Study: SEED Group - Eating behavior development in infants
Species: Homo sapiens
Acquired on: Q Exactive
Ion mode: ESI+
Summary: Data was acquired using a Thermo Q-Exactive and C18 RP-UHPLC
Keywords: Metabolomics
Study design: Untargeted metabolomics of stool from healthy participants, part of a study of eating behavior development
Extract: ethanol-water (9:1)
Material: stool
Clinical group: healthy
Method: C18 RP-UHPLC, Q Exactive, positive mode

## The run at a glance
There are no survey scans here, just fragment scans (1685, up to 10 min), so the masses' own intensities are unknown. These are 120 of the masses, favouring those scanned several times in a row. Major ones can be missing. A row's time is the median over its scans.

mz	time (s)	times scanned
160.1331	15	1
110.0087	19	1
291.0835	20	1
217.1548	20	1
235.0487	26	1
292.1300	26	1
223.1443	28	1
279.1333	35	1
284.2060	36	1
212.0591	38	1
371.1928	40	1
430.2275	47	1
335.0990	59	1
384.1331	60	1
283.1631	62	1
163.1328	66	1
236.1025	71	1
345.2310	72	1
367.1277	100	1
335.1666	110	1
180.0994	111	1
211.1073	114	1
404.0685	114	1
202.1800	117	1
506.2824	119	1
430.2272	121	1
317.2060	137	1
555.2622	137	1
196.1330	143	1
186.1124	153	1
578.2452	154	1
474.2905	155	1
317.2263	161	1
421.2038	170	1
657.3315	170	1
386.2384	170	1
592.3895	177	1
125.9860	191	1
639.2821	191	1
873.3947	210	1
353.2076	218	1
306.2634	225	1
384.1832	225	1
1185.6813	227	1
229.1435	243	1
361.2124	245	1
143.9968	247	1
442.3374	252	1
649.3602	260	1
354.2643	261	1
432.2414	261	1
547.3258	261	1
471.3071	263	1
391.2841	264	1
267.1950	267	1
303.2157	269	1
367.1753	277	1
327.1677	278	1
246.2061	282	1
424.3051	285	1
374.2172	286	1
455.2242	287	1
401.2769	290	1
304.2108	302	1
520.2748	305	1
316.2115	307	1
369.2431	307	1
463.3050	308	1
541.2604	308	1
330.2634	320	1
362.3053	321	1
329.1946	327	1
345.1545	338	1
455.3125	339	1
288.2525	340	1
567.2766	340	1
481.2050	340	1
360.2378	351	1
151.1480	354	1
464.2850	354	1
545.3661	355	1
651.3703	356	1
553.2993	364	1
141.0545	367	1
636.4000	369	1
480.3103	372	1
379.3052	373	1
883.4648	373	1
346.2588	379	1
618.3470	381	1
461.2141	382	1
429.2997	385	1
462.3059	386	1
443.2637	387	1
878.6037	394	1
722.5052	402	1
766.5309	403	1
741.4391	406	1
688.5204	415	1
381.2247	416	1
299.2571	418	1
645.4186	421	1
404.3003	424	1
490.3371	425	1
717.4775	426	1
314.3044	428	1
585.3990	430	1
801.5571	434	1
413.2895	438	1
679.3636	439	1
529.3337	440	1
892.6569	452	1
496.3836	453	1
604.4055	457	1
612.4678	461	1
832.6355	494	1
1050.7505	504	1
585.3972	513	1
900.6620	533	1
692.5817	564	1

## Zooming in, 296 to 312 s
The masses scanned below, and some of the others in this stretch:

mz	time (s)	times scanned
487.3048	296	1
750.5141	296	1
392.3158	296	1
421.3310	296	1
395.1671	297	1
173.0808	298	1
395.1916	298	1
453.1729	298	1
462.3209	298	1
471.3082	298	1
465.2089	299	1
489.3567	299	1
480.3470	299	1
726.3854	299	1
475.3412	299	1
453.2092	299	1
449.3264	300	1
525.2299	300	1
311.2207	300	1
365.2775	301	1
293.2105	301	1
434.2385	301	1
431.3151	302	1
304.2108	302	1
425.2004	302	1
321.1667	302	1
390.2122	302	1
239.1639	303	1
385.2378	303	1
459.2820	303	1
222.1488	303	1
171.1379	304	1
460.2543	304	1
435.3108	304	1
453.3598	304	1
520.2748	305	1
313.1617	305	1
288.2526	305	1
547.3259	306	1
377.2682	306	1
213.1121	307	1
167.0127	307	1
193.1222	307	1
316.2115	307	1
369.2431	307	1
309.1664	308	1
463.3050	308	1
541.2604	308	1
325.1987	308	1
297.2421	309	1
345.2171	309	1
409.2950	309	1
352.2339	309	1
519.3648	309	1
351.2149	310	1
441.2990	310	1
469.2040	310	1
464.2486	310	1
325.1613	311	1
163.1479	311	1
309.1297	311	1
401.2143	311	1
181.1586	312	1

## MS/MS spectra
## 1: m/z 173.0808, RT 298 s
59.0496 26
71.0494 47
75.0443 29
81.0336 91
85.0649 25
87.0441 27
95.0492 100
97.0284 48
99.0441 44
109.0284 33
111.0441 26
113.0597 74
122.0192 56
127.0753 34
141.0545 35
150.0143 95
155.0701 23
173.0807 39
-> Losses from the precursor: H2O to 155.0701, CH4O to 141.0545, CH2O2 to 127.0753, C2H4O2 to 113.0597. By mass alone: 111.0441 C6H7O2+, 99.0441 C5H7O2+, 97.0284 C5H5O2+, 95.0492 C6H7O+, 87.0441 C4H7O2+, 85.0649 C5H9O+, 81.0336 C5H5O+, 75.0443 C3H7O2+, 71.0494 C4H7O+, 59.0496 C3H7O+.

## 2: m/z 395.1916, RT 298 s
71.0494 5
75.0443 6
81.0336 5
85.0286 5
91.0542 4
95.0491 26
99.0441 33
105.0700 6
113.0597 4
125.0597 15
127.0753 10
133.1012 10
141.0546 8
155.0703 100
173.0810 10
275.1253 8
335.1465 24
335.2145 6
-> Likely formula C17H30O10 ([M+H]+, ion C17H31O10+).
Assigned peaks:
  m/z 71.0494 C4H7O+
  m/z 75.0443 C3H7O2+
  m/z 81.0336 C5H5O+
  m/z 85.0286 C4H5O2+
  m/z 95.0491 C6H7O+
  m/z 99.0441 C5H7O2+
  m/z 105.0700 C8H9+
  m/z 113.0597 C6H9O2+
  m/z 125.0597 C7H9O2+
  m/z 127.0753 C7H11O2+
  m/z 133.1012 C10H13+
  m/z 141.0546 C7H9O3+
  m/z 155.0703 C8H11O3+
  m/z 173.0810 C8H13O4+
Structure candidates for C17H30O10 [M+H]+, most likely first:
  COCC1OC(OC2C3COC(O3)C(OC)C2OC)C(OC)C(OC)C1O (in silico): 0.10
  COCC1OC(OC2C3COC(O3)C(O)C2OC)C(OC)C(OC)C1OC (in silico): 0.03
  COCC1OC(OC2C=C(OC)C(O)OC2CO)C(OC)C(OC)C1OC: 0.03
  COCC1OC(OC2C3COC(O3)C(OC)C2OC)C(O)C(OC)C1OC (in silico): 0.03
  other: 0.81

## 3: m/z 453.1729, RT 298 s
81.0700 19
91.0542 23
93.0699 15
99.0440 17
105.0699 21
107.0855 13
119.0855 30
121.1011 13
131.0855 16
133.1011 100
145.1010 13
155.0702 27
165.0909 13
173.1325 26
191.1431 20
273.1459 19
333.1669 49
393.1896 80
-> Likely formula C20H30O10 ([M+Na]+, ion C20H30NaO10+).
Assigned peaks:
  m/z 81.0700 C6H9+
  m/z 91.0542 C7H7+
  m/z 93.0699 C7H9+
  m/z 99.0440 C5H7O2+
  m/z 105.0699 C8H9+
  m/z 107.0855 C8H11+
  m/z 119.0855 C9H11+
  m/z 121.1011 C9H13+
  m/z 131.0855 C10H11+
  m/z 133.1011 C10H13+
  m/z 145.1010 C11H13+
  m/z 155.0702 C8H11O3+
  m/z 165.0909 C10H13O2+
  m/z 173.1325 C13H17+
  m/z 191.1431 C13H19O+
  m/z 273.1459 C15H22NaO3+
  m/z 333.1669 C17H26NaO5+
Structure candidates for C20H30O10 [M+Na]+, most likely first:
  CC(=O)OC(C)CC(CC(CC1CC(OC(C)=O)CC(=O)O1)OC(C)=O)OC(C)=O: 0.21
  CC(=O)OCC1C(COC(C)=O)C(COC(C)=O)C(COC(C)=O)C1COC(C)=O: 0.04
  other: 0.75

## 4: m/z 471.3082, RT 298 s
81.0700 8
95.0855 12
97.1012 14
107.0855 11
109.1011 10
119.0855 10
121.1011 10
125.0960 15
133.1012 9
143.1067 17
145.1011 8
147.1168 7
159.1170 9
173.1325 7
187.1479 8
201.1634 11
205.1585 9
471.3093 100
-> Best ion formula, uncertain: C27H44NaO5+. This ion alone may not settle the call.
Assigned peaks:
  m/z 81.0700 C6H9+
  m/z 95.0855 C7H11+
  m/z 97.1012 C7H13+
  m/z 107.0855 C8H11+
  m/z 109.1011 C8H13+
  m/z 119.0855 C9H11+
  m/z 121.1011 C9H13+
  m/z 125.0960 C8H13O+
  m/z 133.1012 C10H13+
  m/z 143.1067 C8H15O2+
  m/z 145.1011 C11H13+
  m/z 147.1168 C11H15+
  m/z 159.1170 C12H15+
  m/z 173.1325 C13H17+
  m/z 187.1479 C14H19+
  m/z 201.1634 C15H21+
  m/z 205.1585 C14H21O+
  m/z 471.3093 C27H44NaO5+ precursor

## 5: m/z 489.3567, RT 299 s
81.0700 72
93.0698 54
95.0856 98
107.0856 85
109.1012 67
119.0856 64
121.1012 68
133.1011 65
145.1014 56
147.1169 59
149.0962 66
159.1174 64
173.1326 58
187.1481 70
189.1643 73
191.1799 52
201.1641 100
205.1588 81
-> Likely euscaphic acid, CC1CCC2(C(=O)O)CCC3(C)C(=CCC4C5(C)CC(O)C(O)C(C)(C)C5CCC43C)C2C1(C)O or a close isomer (C30H48O5, [M+H]+).
Assigned peaks:
  m/z 81.0700 C6H9+
  m/z 93.0698 C7H9+
  m/z 95.0856 C7H11+
  m/z 107.0856 C8H11+
  m/z 109.1012 C8H13+
  m/z 119.0856 C9H11+
  m/z 121.1012 C9H13+
  m/z 133.1011 C10H13+
  m/z 145.1014 C11H13+
  m/z 147.1169 C11H15+
  m/z 149.0962 C10H13O+
  m/z 159.1174 C12H15+
  m/z 173.1326 C13H17+
  m/z 187.1481 C14H19+
  m/z 189.1643 C14H21+
  m/z 191.1799 C14H23+
  m/z 201.1641 C15H21+
  m/z 205.1588 C14H21O+
Structure candidates for C30H48O5 [M+H]+, most likely first:
  euscaphic acid, CC1CCC2(C(=O)O)CCC3(C)C(=CCC4C5(C)CC(O)C(O)C(C)(C)C5CCC43C)C2C1(C)O: 0.46
  Asiatic Acid, CC1CCC2(C(=O)O)CCC3(C)C(=CCC4C5(C)CC(O)C(O)C(C)(CO)C5CCC43C)C2C1C: 0.11
  CC1CCC2(C(=O)O)CCC3(C)C(=CCC4C5(C)C(O)C(O)C(O)C(C)(C)C5CCC43C)C2C1C: 0.06
  uncaric acid, CC1CCC2(C(=O)O)CCC3(C)C(=CCC4C5(C)CCC(O)C(C)(C)C5C(O)CC43C)C2C1(C)O: 0.05
  arjunic acid, CC1(C)CCC2(C(=O)O)CCC3(C)C(=CCC4C5(C)CC(O)C(O)C(C)(C)C5CCC43C)C2C1O: 0.05
  other: 0.27

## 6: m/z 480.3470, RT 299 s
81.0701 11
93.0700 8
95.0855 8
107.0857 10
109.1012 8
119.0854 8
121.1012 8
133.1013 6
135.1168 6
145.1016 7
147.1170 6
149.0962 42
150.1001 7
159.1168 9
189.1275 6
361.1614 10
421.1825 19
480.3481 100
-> Best ion formula, uncertain: C31H46NO3+. A better scan would help confirm this.
Assigned peaks:
  m/z 81.0701 C6H9+
  m/z 93.0700 C7H9+
  m/z 95.0855 C7H11+
  m/z 107.0857 C8H11+
  m/z 109.1012 C8H13+
  m/z 119.0854 C9H11+
  m/z 121.1012 C9H13+
  m/z 133.1013 C10H13+
  m/z 135.1168 C10H15+
  m/z 145.1016 C11H13+
  m/z 147.1170 C11H15+
  m/z 149.0962 C10H13O+
  m/z 159.1168 C12H15+
  m/z 189.1275 C13H17O+
  m/z 480.3481 C31H46NO3+ precursor

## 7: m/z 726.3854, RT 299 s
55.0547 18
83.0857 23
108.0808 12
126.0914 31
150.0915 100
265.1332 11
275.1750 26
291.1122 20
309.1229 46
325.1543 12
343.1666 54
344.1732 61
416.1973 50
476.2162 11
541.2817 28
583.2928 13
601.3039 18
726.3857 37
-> Best ion formula, uncertain: C41H52N5O7+.
Assigned peaks:
  m/z 55.0547 C4H7+
  m/z 83.0857 C6H11+
  m/z 108.0808 C7H10N+
  m/z 126.0914 C7H12NO+
  m/z 150.0915 C9H12NO+
  m/z 265.1332 C17H17N2O+
  m/z 275.1750 C16H23N2O2+
  m/z 291.1122 C18H15N2O2+
  m/z 309.1229 C18H17N2O3+
  m/z 325.1543 C19H21N2O3+
  m/z 343.1666 C19H23N2O4+
  m/z 416.1973 C25H26N3O3+
  m/z 541.2817 C32H37N4O4+
  m/z 726.3857 C41H52N5O7+ precursor

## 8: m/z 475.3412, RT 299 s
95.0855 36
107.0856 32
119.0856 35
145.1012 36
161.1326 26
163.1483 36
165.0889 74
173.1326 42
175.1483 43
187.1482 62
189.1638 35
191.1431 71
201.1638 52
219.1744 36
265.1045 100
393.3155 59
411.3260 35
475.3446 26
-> Likely formula C29H46O5 ([M+H]+, ion C29H47O5+). Likely class: Prenol lipids.
Assigned peaks:
  m/z 95.0855 C7H11+
  m/z 107.0856 C8H11+
  m/z 119.0856 C9H11+
  m/z 145.1012 C11H13+
  m/z 161.1326 C12H17+
  m/z 163.1483 C12H19+
  m/z 173.1326 C13H17+
  m/z 175.1483 C13H19+
  m/z 187.1482 C14H19+
  m/z 189.1638 C14H21+
  m/z 191.1431 C13H19O+
  m/z 201.1638 C15H21+
  m/z 219.1744 C15H23O+
  m/z 393.3155 C28H41O+
  m/z 411.3260 C28H43O2+ (loss of CH2O2 + H2O)
  m/z 475.3446 C29H47O5+ precursor

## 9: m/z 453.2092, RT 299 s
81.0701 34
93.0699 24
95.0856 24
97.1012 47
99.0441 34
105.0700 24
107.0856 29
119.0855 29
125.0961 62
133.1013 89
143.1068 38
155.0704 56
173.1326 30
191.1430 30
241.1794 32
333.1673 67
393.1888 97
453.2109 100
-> Best ion formula, uncertain: C21H34NaO9+.
Assigned peaks:
  m/z 81.0701 C6H9+
  m/z 93.0699 C7H9+
  m/z 95.0856 C7H11+
  m/z 97.1012 C7H13+
  m/z 99.0441 C5H7O2+
  m/z 105.0700 C8H9+
  m/z 107.0856 C8H11+
  m/z 119.0855 C9H11+
  m/z 125.0961 C8H13O+
  m/z 133.1013 C10H13+
  m/z 143.1068 C8H15O2+
  m/z 155.0704 C8H11O3+
  m/z 173.1326 C13H17+
  m/z 191.1430 C13H19O+
  m/z 241.1794 C14H25O3+
  m/z 333.1673 C17H26NaO5+
  m/z 393.1888 C19H30NaO7+ (loss of C2H4O2)
  m/z 453.2109 C21H34NaO9+ precursor

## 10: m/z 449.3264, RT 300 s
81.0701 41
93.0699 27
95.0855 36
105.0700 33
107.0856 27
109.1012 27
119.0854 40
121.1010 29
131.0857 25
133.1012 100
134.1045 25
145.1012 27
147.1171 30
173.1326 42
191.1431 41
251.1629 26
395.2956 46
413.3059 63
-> Best ion formula, uncertain: C27H45O5+.
Assigned peaks:
  m/z 81.0701 C6H9+
  m/z 93.0699 C7H9+
  m/z 95.0855 C7H11+
  m/z 105.0700 C8H9+
  m/z 107.0856 C8H11+
  m/z 109.1012 C8H13+
  m/z 119.0854 C9H11+
  m/z 121.1010 C9H13+
  m/z 131.0857 C10H11+
  m/z 133.1012 C10H13+
  m/z 145.1012 C11H13+
  m/z 147.1171 C11H15+
  m/z 173.1326 C13H17+
  m/z 191.1431 C13H19O+
  m/z 251.1629 C15H23O3+
  m/z 395.2956 C27H39O2+ (loss of 3 H2O)
  m/z 413.3059 C27H41O3+ (loss of 2 H2O)

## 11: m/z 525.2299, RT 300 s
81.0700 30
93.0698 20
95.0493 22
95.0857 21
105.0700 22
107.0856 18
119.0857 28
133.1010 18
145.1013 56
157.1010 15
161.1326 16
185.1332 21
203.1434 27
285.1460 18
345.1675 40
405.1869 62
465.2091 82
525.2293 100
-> Likely formula C24H38O11 ([M+Na]+, ion C24H38NaO11+).
Assigned peaks:
  m/z 81.0700 C6H9+
  m/z 93.0698 C7H9+
  m/z 95.0493 C6H7O+
  m/z 95.0857 C7H11+
  m/z 105.0700 C8H9+
  m/z 107.0856 C8H11+
  m/z 119.0857 C9H11+
  m/z 133.1010 C10H13+
  m/z 145.1013 C11H13+
  m/z 157.1010 C12H13+
  m/z 161.1326 C12H17+
  m/z 185.1332 C14H17+
  m/z 203.1434 C14H19O+
  m/z 285.1460 C16H22NaO3+
  m/z 345.1675 C18H26NaO5+
  m/z 405.1869 C20H30NaO7+
  m/z 465.2091 C22H34NaO9+ (loss of C2H4O2)
  m/z 525.2293 C24H38NaO11+ precursor

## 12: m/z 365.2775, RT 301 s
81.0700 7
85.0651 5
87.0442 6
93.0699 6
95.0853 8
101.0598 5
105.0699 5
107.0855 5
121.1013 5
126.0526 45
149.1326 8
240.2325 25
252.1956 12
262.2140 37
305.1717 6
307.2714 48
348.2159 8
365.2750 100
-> By mass alone: 149.1326 C11H17+, 121.1013 C9H13+, 107.0855 C8H11+, 105.0699 C8H9+, 101.0598 C5H9O2+, 95.0853 C7H11+, 93.0699 C7H9+, 87.0442 C4H7O2+, 85.0651 C5H9O+, 81.0700 C6H9+.

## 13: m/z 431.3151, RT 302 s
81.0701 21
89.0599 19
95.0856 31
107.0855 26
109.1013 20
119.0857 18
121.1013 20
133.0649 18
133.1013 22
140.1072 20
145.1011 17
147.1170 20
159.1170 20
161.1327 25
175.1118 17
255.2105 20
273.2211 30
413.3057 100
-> Likely CC(CCCC(CO)C(=O)O)C1CCC2C3C(O)CC4CC(O)CCC4(C)C3CC(O)C12C or a close isomer (C27H46O6, [M+H-2H2O]+).
Assigned peaks:
  m/z 81.0701 C6H9+
  m/z 95.0856 C7H11+
  m/z 107.0855 C8H11+
  m/z 109.1013 C8H13+
  m/z 119.0857 C9H11+
  m/z 121.1013 C9H13+
  m/z 133.0649 C9H9O+
  m/z 133.1013 C10H13+
  m/z 145.1011 C11H13+
  m/z 147.1170 C11H15+
  m/z 159.1170 C12H15+
  m/z 161.1327 C12H17+
  m/z 175.1118 C12H15O+
  m/z 255.2105 C19H27+
  m/z 273.2211 C19H29O+
  m/z 413.3057 C27H41O3+ (loss of H2O)
Structure candidates for C27H46O6 [M+H-2H2O]+, most likely first:
  CC(CCCC(CO)C(=O)O)C1CCC2C3C(O)CC4CC(O)CCC4(C)C3CC(O)C12C: 0.31
  CC(CCC(O)C(C)C(=O)O)C1CCC2C3C(O)CC4CC(O)CCC4(C)C3CC(O)C12C: 0.07
  CC(CC(O)CC(C)C1CCC2C3C(O)CC4CC(O)CCC4(C)C3CC(O)C12C)C(=O)O: 0.04
  other: 0.58

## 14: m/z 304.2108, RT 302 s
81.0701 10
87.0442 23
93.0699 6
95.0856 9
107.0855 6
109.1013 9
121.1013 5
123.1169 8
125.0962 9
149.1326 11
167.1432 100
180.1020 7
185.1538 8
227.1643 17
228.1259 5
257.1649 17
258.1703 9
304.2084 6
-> Likely formula C15H26O5 ([M+NH4]+, ion C15H30NO5+).
Assigned peaks:
  m/z 81.0701 C6H9+
  m/z 87.0442 C4H7O2+
  m/z 93.0699 C7H9+
  m/z 95.0856 C7H11+
  m/z 107.0855 C8H11+
  m/z 109.1013 C8H13+
  m/z 121.1013 C9H13+
  m/z 123.1169 C9H15+
  m/z 125.0962 C8H13O+
  m/z 149.1326 C11H17+
  m/z 167.1432 C11H19O+
  m/z 185.1538 C11H21O2+
  m/z 227.1643 C13H23O3+ (loss of C2H7NO2)
  m/z 304.2084 C15H30NO5+ precursor

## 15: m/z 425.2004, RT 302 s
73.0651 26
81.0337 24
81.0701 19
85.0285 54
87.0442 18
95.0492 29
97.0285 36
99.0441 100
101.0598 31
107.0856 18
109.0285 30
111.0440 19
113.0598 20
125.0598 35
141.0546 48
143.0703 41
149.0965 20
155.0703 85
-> Best ion formula, uncertain: C18H33O11+.
Assigned peaks:
  m/z 73.0651 C4H9O+
  m/z 81.0337 C5H5O+
  m/z 81.0701 C6H9+
  m/z 85.0285 C4H5O2+
  m/z 87.0442 C4H7O2+
  m/z 95.0492 C6H7O+
  m/z 97.0285 C5H5O2+
  m/z 99.0441 C5H7O2+
  m/z 101.0598 C5H9O2+
  m/z 107.0856 C8H11+
  m/z 109.0285 C6H5O2+
  m/z 111.0440 C6H7O2+
  m/z 113.0598 C6H9O2+
  m/z 125.0598 C7H9O2+
  m/z 141.0546 C7H9O3+
  m/z 143.0703 C7H11O3+
  m/z 149.0965 C10H13O+
  m/z 155.0703 C8H11O3+

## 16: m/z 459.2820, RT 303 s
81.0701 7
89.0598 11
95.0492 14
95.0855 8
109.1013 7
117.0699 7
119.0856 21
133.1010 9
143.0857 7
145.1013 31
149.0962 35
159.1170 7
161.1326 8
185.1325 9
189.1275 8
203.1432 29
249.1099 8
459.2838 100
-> By mass alone: 161.1326 C12H17+, 159.1170 C12H15+, 149.0962 C10H13O+, 145.1013 C11H13+, 143.0857 C11H11+, 133.1010 C10H13+, 119.0856 C9H11+, 117.0699 C9H9+, 109.1013 C8H13+, 95.0855 C7H11+, 95.0492 C6H7O+, 89.0598 C4H9O2+, 81.0701 C6H9+.

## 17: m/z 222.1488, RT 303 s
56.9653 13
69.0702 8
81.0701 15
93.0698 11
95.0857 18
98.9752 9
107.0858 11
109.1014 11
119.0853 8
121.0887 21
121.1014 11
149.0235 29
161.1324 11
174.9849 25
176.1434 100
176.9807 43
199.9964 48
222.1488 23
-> Best ion formula, uncertain: C13H20NO2+. The call may need more than this one scan.
Assigned peaks:
  m/z 69.0702 C5H9+
  m/z 81.0701 C6H9+
  m/z 93.0698 C7H9+
  m/z 95.0857 C7H11+
  m/z 107.0858 C8H11+
  m/z 109.1014 C8H13+
  m/z 119.0853 C9H11+
  m/z 121.0887 C8H11N+•
  m/z 121.1014 C9H13+
  m/z 161.1324 C12H17+ (loss of CH3NO2)
  m/z 176.1434 C12H18N+ (loss of CH2O2)
  m/z 222.1488 C13H20NO2+ precursor

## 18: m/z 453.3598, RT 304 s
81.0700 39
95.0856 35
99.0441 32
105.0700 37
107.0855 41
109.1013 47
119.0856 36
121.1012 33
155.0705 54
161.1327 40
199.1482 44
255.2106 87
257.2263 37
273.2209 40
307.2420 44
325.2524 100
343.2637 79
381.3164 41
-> By mass alone: 161.1327 C12H17+, 155.0705 C8H11O3+, 121.1012 C9H13+, 119.0856 C9H11+, 109.1013 C8H13+, 107.0855 C8H11+, 105.0700 C8H9+, 99.0441 C5H7O2+, 95.0856 C7H11+, 81.0700 C6H9+.

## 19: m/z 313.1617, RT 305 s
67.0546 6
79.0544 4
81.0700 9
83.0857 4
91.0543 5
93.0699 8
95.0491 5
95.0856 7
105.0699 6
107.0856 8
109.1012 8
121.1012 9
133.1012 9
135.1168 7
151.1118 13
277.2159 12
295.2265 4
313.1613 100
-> Best ion formula, uncertain: C14H26NaO6+.
Assigned peaks:
  m/z 67.0546 C5H7+
  m/z 79.0544 C6H7+
  m/z 81.0700 C6H9+
  m/z 83.0857 C6H11+
  m/z 91.0543 C7H7+
  m/z 93.0699 C7H9+
  m/z 95.0491 C6H7O+
  m/z 95.0856 C7H11+
  m/z 105.0699 C8H9+
  m/z 107.0856 C8H11+
  m/z 109.1012 C8H13+
  m/z 121.1012 C9H13+
  m/z 133.1012 C10H13+
  m/z 135.1168 C10H15+
  m/z 151.1118 C10H15O+
  m/z 313.1613 C14H26NaO6+ precursor

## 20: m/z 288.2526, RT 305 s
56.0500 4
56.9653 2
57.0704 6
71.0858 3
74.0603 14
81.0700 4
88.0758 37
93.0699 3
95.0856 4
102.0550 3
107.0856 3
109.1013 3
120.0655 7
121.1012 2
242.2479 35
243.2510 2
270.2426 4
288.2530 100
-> Likely formula C16H33NO3 ([M+H]+, ion C16H34NO3+). Likely class: Carboxylic acids and derivatives.
Assigned peaks:
  m/z 56.0500 C3H6N+
  m/z 57.0704 C4H9+
  m/z 71.0858 C5H11+
  m/z 74.0603 C3H8NO+
  m/z 81.0700 C6H9+
  m/z 88.0758 C4H10NO+
  m/z 93.0699 C7H9+
  m/z 95.0856 C7H11+
  m/z 102.0550 C4H8NO2+
  m/z 107.0856 C8H11+
  m/z 109.1013 C8H13+
  m/z 120.0655 C4H10NO3+
  m/z 121.1012 C9H13+
  m/z 242.2479 C15H32NO+ (loss of CH2O2)
  m/z 270.2426 C16H32NO2+ (loss of H2O)
  m/z 288.2530 C16H34NO3+ precursor
Structure candidates for C16H33NO3 [M+H]+, most likely first:
  2-[dodecyl(2-hydroxyethyl)amino]acetic acid, CCCCCCCCCCCCN(CCO)CC(=O)O: 0.25
  other: 0.75

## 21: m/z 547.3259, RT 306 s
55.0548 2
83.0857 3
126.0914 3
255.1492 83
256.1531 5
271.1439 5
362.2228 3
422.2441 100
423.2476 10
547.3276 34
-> Likely formula C32H42N4O4 ([M+H]+, ion C32H43N4O4+). Likely class: Tetrapyrroles and derivatives.
Assigned peaks:
  m/z 255.1492 C16H19N2O+
  m/z 271.1439 C16H19N2O2+
  m/z 422.2441 C25H32N3O3+
  m/z 547.3276 C32H43N4O4+ precursor

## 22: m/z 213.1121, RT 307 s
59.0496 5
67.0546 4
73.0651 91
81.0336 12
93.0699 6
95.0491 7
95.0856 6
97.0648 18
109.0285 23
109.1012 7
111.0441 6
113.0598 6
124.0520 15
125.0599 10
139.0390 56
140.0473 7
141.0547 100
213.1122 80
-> Likely formula C11H16O4 ([M+H]+, ion C11H17O4+).
Assigned peaks:
  m/z 59.0496 C3H7O+
  m/z 67.0546 C5H7+
  m/z 73.0651 C4H9O+
  m/z 81.0336 C5H5O+
  m/z 93.0699 C7H9+
  m/z 95.0491 C6H7O+
  m/z 95.0856 C7H11+
  m/z 97.0648 C6H9O+
  m/z 109.0285 C6H5O2+
  m/z 109.1012 C8H13+
  m/z 111.0441 C6H7O2+
  m/z 113.0598 C6H9O2+
  m/z 124.0520 C7H8O2+•
  m/z 125.0599 C7H9O2+ (loss of C4H8O2)
  m/z 139.0390 C7H7O3+ (loss of C4H10O)
  m/z 141.0547 C7H9O3+ (loss of C4H8O)
  m/z 213.1122 C11H17O4+ precursor

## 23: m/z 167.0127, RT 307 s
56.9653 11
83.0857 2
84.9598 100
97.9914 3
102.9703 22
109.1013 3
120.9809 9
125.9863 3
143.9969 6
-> Likely inorganic or metal-containing ion.

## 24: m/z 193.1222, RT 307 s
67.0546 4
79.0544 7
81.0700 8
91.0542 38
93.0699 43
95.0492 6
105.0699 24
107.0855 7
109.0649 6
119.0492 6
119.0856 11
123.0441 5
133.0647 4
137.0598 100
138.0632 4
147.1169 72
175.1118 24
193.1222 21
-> Tentatively Senkyunolide A, CCCCC1OC(=O)C2=C1CCC=C2 (C12H16O2, [M+H]+).
Assigned peaks:
  m/z 67.0546 C5H7+
  m/z 79.0544 C6H7+
  m/z 81.0700 C6H9+
  m/z 91.0542 C7H7+
  m/z 93.0699 C7H9+
  m/z 95.0492 C6H7O+ (loss of C6H10O)
  m/z 105.0699 C8H9+ (loss of C4H8O2)
  m/z 107.0855 C8H11+ (loss of C4H6O2)
  m/z 109.0649 C7H9O+ (loss of C5H8O)
  m/z 119.0492 C8H7O+ (loss of C4H10O)
  m/z 119.0856 C9H11+ (loss of C3H6O2)
  m/z 123.0441 C7H7O2+ (loss of C5H10)
  m/z 133.0647 C9H9O+ (loss of C3H8O)
  m/z 137.0598 C8H9O2+ (loss of C4H8)
  m/z 147.1169 C11H15+ (loss of CH2O2)
  m/z 175.1118 C12H15O+ (loss of H2O)
  m/z 193.1222 C12H17O2+ precursor
Structure candidates for C12H16O2 [M+H]+, most likely first:
  Senkyunolide A, CCCCC1OC(=O)C2=C1CCC=C2: 0.59
  other: 0.41

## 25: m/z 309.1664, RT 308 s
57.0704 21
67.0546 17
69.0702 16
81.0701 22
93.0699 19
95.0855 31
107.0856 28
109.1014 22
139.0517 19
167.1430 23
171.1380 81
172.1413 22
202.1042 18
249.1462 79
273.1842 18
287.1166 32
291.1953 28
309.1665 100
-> Best ion formula, uncertain: C15H26NaO5+. A better scan would help confirm this.
Assigned peaks:
  m/z 57.0704 C4H9+
  m/z 67.0546 C5H7+
  m/z 69.0702 C5H9+
  m/z 81.0701 C6H9+
  m/z 93.0699 C7H9+
  m/z 95.0855 C7H11+
  m/z 107.0856 C8H11+
  m/z 109.1014 C8H13+
  m/z 167.1430 C11H19O+
  m/z 171.1380 C10H19O2+
  m/z 249.1462 C13H22NaO3+ (loss of C2H4O2)
  m/z 309.1665 C15H26NaO5+ precursor

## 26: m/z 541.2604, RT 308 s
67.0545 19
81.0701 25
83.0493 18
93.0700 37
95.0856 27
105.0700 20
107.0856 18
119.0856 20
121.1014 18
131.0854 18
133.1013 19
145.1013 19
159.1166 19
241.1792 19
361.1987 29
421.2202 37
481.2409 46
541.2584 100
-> Losses from the precursor: C2H4O2 to 481.2409, C6H12O6 to 361.1987. By mass alone: 159.1166 C12H15+, 145.1013 C11H13+, 133.1013 C10H13+, 131.0854 C10H11+, 121.1014 C9H13+, 119.0856 C9H11+, 107.0856 C8H11+, 105.0700 C8H9+, 95.0856 C7H11+, 93.0700 C7H9+, 83.0493 C5H7O+, 81.0701 C6H9+, 67.0545 C5H7+. Tentative formulas, best first: C22H41N2O13+, score 0.32.

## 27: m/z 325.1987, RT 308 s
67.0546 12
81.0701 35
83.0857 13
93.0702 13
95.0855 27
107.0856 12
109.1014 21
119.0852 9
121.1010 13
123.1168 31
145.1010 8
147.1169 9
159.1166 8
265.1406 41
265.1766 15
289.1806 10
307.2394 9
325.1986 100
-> Likely formula C16H30O5 ([M+Na]+, ion C16H30NaO5+).
Assigned peaks:
  m/z 67.0546 C5H7+
  m/z 81.0701 C6H9+
  m/z 83.0857 C6H11+
  m/z 93.0702 C7H9+
  m/z 95.0855 C7H11+
  m/z 107.0856 C8H11+
  m/z 109.1014 C8H13+
  m/z 119.0852 C9H11+
  m/z 121.1010 C9H13+
  m/z 123.1168 C9H15+
  m/z 145.1010 C11H13+
  m/z 147.1169 C11H15+
  m/z 159.1166 C12H15+
  m/z 265.1406 C13H22NaO4+ (loss of C3H8O)
  m/z 265.1766 C14H26NaO3+ (loss of C2H4O2)
  m/z 325.1986 C16H30NaO5+ precursor

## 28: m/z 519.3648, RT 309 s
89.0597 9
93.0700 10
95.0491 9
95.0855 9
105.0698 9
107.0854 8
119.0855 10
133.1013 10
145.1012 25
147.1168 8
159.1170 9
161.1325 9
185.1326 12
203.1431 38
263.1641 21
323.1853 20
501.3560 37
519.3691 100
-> Losses from the precursor: H2O to 501.3560. By mass alone: 161.1325 C12H17+, 159.1170 C12H15+, 147.1168 C11H15+, 145.1012 C11H13+, 133.1013 C10H13+, 119.0855 C9H11+, 107.0854 C8H11+, 105.0698 C8H9+, 95.0855 C7H11+, 93.0700 C7H9+, 89.0597 C4H9O2+. Tentative formulas, best first: C29H52NaO6+, score 0.23.

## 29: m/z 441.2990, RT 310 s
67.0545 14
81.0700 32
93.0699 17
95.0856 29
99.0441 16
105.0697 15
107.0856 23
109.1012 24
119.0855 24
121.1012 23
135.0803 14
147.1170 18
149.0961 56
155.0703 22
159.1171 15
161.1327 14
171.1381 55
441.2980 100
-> Tentatively Maxacalcitol, C=C1C(=CC=C2CCCC3(C)C2CCC3C(C)OCCC(C)(C)O)CC(O)CC1O (C26H42O4, [M+Na]+).
Assigned peaks:
  m/z 67.0545 C5H7+
  m/z 81.0700 C6H9+
  m/z 93.0699 C7H9+
  m/z 95.0856 C7H11+
  m/z 99.0441 C5H7O2+
  m/z 105.0697 C8H9+
  m/z 107.0856 C8H11+
  m/z 109.1012 C8H13+
  m/z 119.0855 C9H11+
  m/z 121.1012 C9H13+
  m/z 135.0803 C9H11O+
  m/z 147.1170 C11H15+
  m/z 149.0961 C10H13O+
  m/z 155.0703 C8H11O3+
  m/z 159.1171 C12H15+
  m/z 161.1327 C12H17+
  m/z 171.1381 C10H19O2+
  m/z 441.2980 C26H42NaO4+ precursor
Structure candidates for C26H42O4 [M+Na]+, most likely first:
  Maxacalcitol, C=C1C(=CC=C2CCCC3(C)C2CCC3C(C)OCCC(C)(C)O)CC(O)CC1O: 0.55
  CCC1C(=O)C2C3CCC(C(C)CCC(=O)O)C3(C)CCC2C2(C)CCC(O)CC12: 0.09
  C=C1C(=CC=C2CCCC3(C)C2CCC3C(C)COCC(C)(C)O)CC(O)CC1O: 0.05
  CC1OC(O)C2C1C(O)CC1C3(C)CCC4C(C)(C)CCCC4(C)C3CC(=O)C21C: 0.04
  other: 0.27

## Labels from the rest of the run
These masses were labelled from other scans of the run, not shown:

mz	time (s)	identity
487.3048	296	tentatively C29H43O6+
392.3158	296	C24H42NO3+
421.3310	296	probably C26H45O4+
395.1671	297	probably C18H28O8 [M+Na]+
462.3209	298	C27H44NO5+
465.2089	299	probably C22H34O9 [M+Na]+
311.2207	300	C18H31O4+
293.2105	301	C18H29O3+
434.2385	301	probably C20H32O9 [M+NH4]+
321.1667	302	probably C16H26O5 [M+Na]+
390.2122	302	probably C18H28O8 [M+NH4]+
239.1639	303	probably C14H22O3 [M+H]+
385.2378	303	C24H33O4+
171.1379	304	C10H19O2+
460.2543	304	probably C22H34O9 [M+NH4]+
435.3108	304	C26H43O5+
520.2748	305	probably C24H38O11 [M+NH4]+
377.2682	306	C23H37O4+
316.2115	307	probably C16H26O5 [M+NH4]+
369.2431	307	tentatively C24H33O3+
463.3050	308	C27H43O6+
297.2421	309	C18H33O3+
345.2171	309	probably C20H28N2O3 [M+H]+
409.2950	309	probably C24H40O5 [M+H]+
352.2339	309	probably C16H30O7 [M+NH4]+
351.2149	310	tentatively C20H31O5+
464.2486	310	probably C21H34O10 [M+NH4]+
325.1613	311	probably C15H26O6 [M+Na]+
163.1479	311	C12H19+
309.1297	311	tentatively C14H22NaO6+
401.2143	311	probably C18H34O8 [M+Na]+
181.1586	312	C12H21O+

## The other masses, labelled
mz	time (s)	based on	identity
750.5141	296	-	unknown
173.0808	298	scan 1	unknown
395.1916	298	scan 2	probably C17H30O10 [M+H]+
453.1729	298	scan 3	probably C20H30O10 [M+Na]+
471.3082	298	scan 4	tentatively C27H44NaO5+
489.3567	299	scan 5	likely euscaphic acid or an isomer, C30H48O5 [M+H]+
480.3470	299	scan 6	tentatively C31H46NO3+
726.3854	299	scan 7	tentatively C41H52N5O7+
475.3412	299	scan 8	probably C29H46O5 [M+H]+
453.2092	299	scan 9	tentatively C21H34NaO9+
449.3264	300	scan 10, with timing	probably [M+H-H2O]+ of the molecule that gives 431.3151 (C27H46O6)
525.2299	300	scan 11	probably C24H38O11 [M+Na]+
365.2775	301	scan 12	unknown
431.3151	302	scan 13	likely CC(CCCC(CO)C(=O)O)C1CCC2C3C(O)CC4CC(O)CCC4(C)C3CC(O)C12C or an isomer, C27H46O6 [M+H-2H2O]+
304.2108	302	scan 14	probably C15H26O5 [M+NH4]+
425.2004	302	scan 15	tentatively C18H33O11+
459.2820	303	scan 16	unknown
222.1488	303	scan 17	tentatively C13H20NO2+
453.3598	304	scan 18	unknown
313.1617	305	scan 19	tentatively C14H26NaO6+
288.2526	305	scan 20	probably C16H33NO3 [M+H]+
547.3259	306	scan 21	probably C32H42N4O4 [M+H]+
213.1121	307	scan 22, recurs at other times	probably C11H16O4 [M+H]+ (perhaps background, or a peak's tail)
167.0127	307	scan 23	probably an inorganic or metal-containing ion
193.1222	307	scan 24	tentatively Senkyunolide A, C12H16O2 [M+H]+
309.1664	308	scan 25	tentatively C15H26NaO5+
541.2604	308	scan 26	unknown
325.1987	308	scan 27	probably C16H30O5 [M+Na]+
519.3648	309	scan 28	unknown
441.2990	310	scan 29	tentatively Maxacalcitol, C26H42O4 [M+Na]+
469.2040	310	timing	probably [M+Na]+ of the molecule that gives 464.2486 (C21H34O10)

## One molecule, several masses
- At 302 s, 2 masses probably come from one molecule, likely CC(CCCC(CO)C(=O)O)C1CCC2C3C(O)CC4CC(O)CCC4(C)C3CC(O)C12C or an isomer (C27H46O6): 431.3151 [M+H-2H2O]+ and 449.3264 [M+H-H2O]+.
- At 310 s, 2 masses probably come from one molecule, C21H34O10: 464.2486 [M+NH4]+ and 469.2040 [M+Na]+.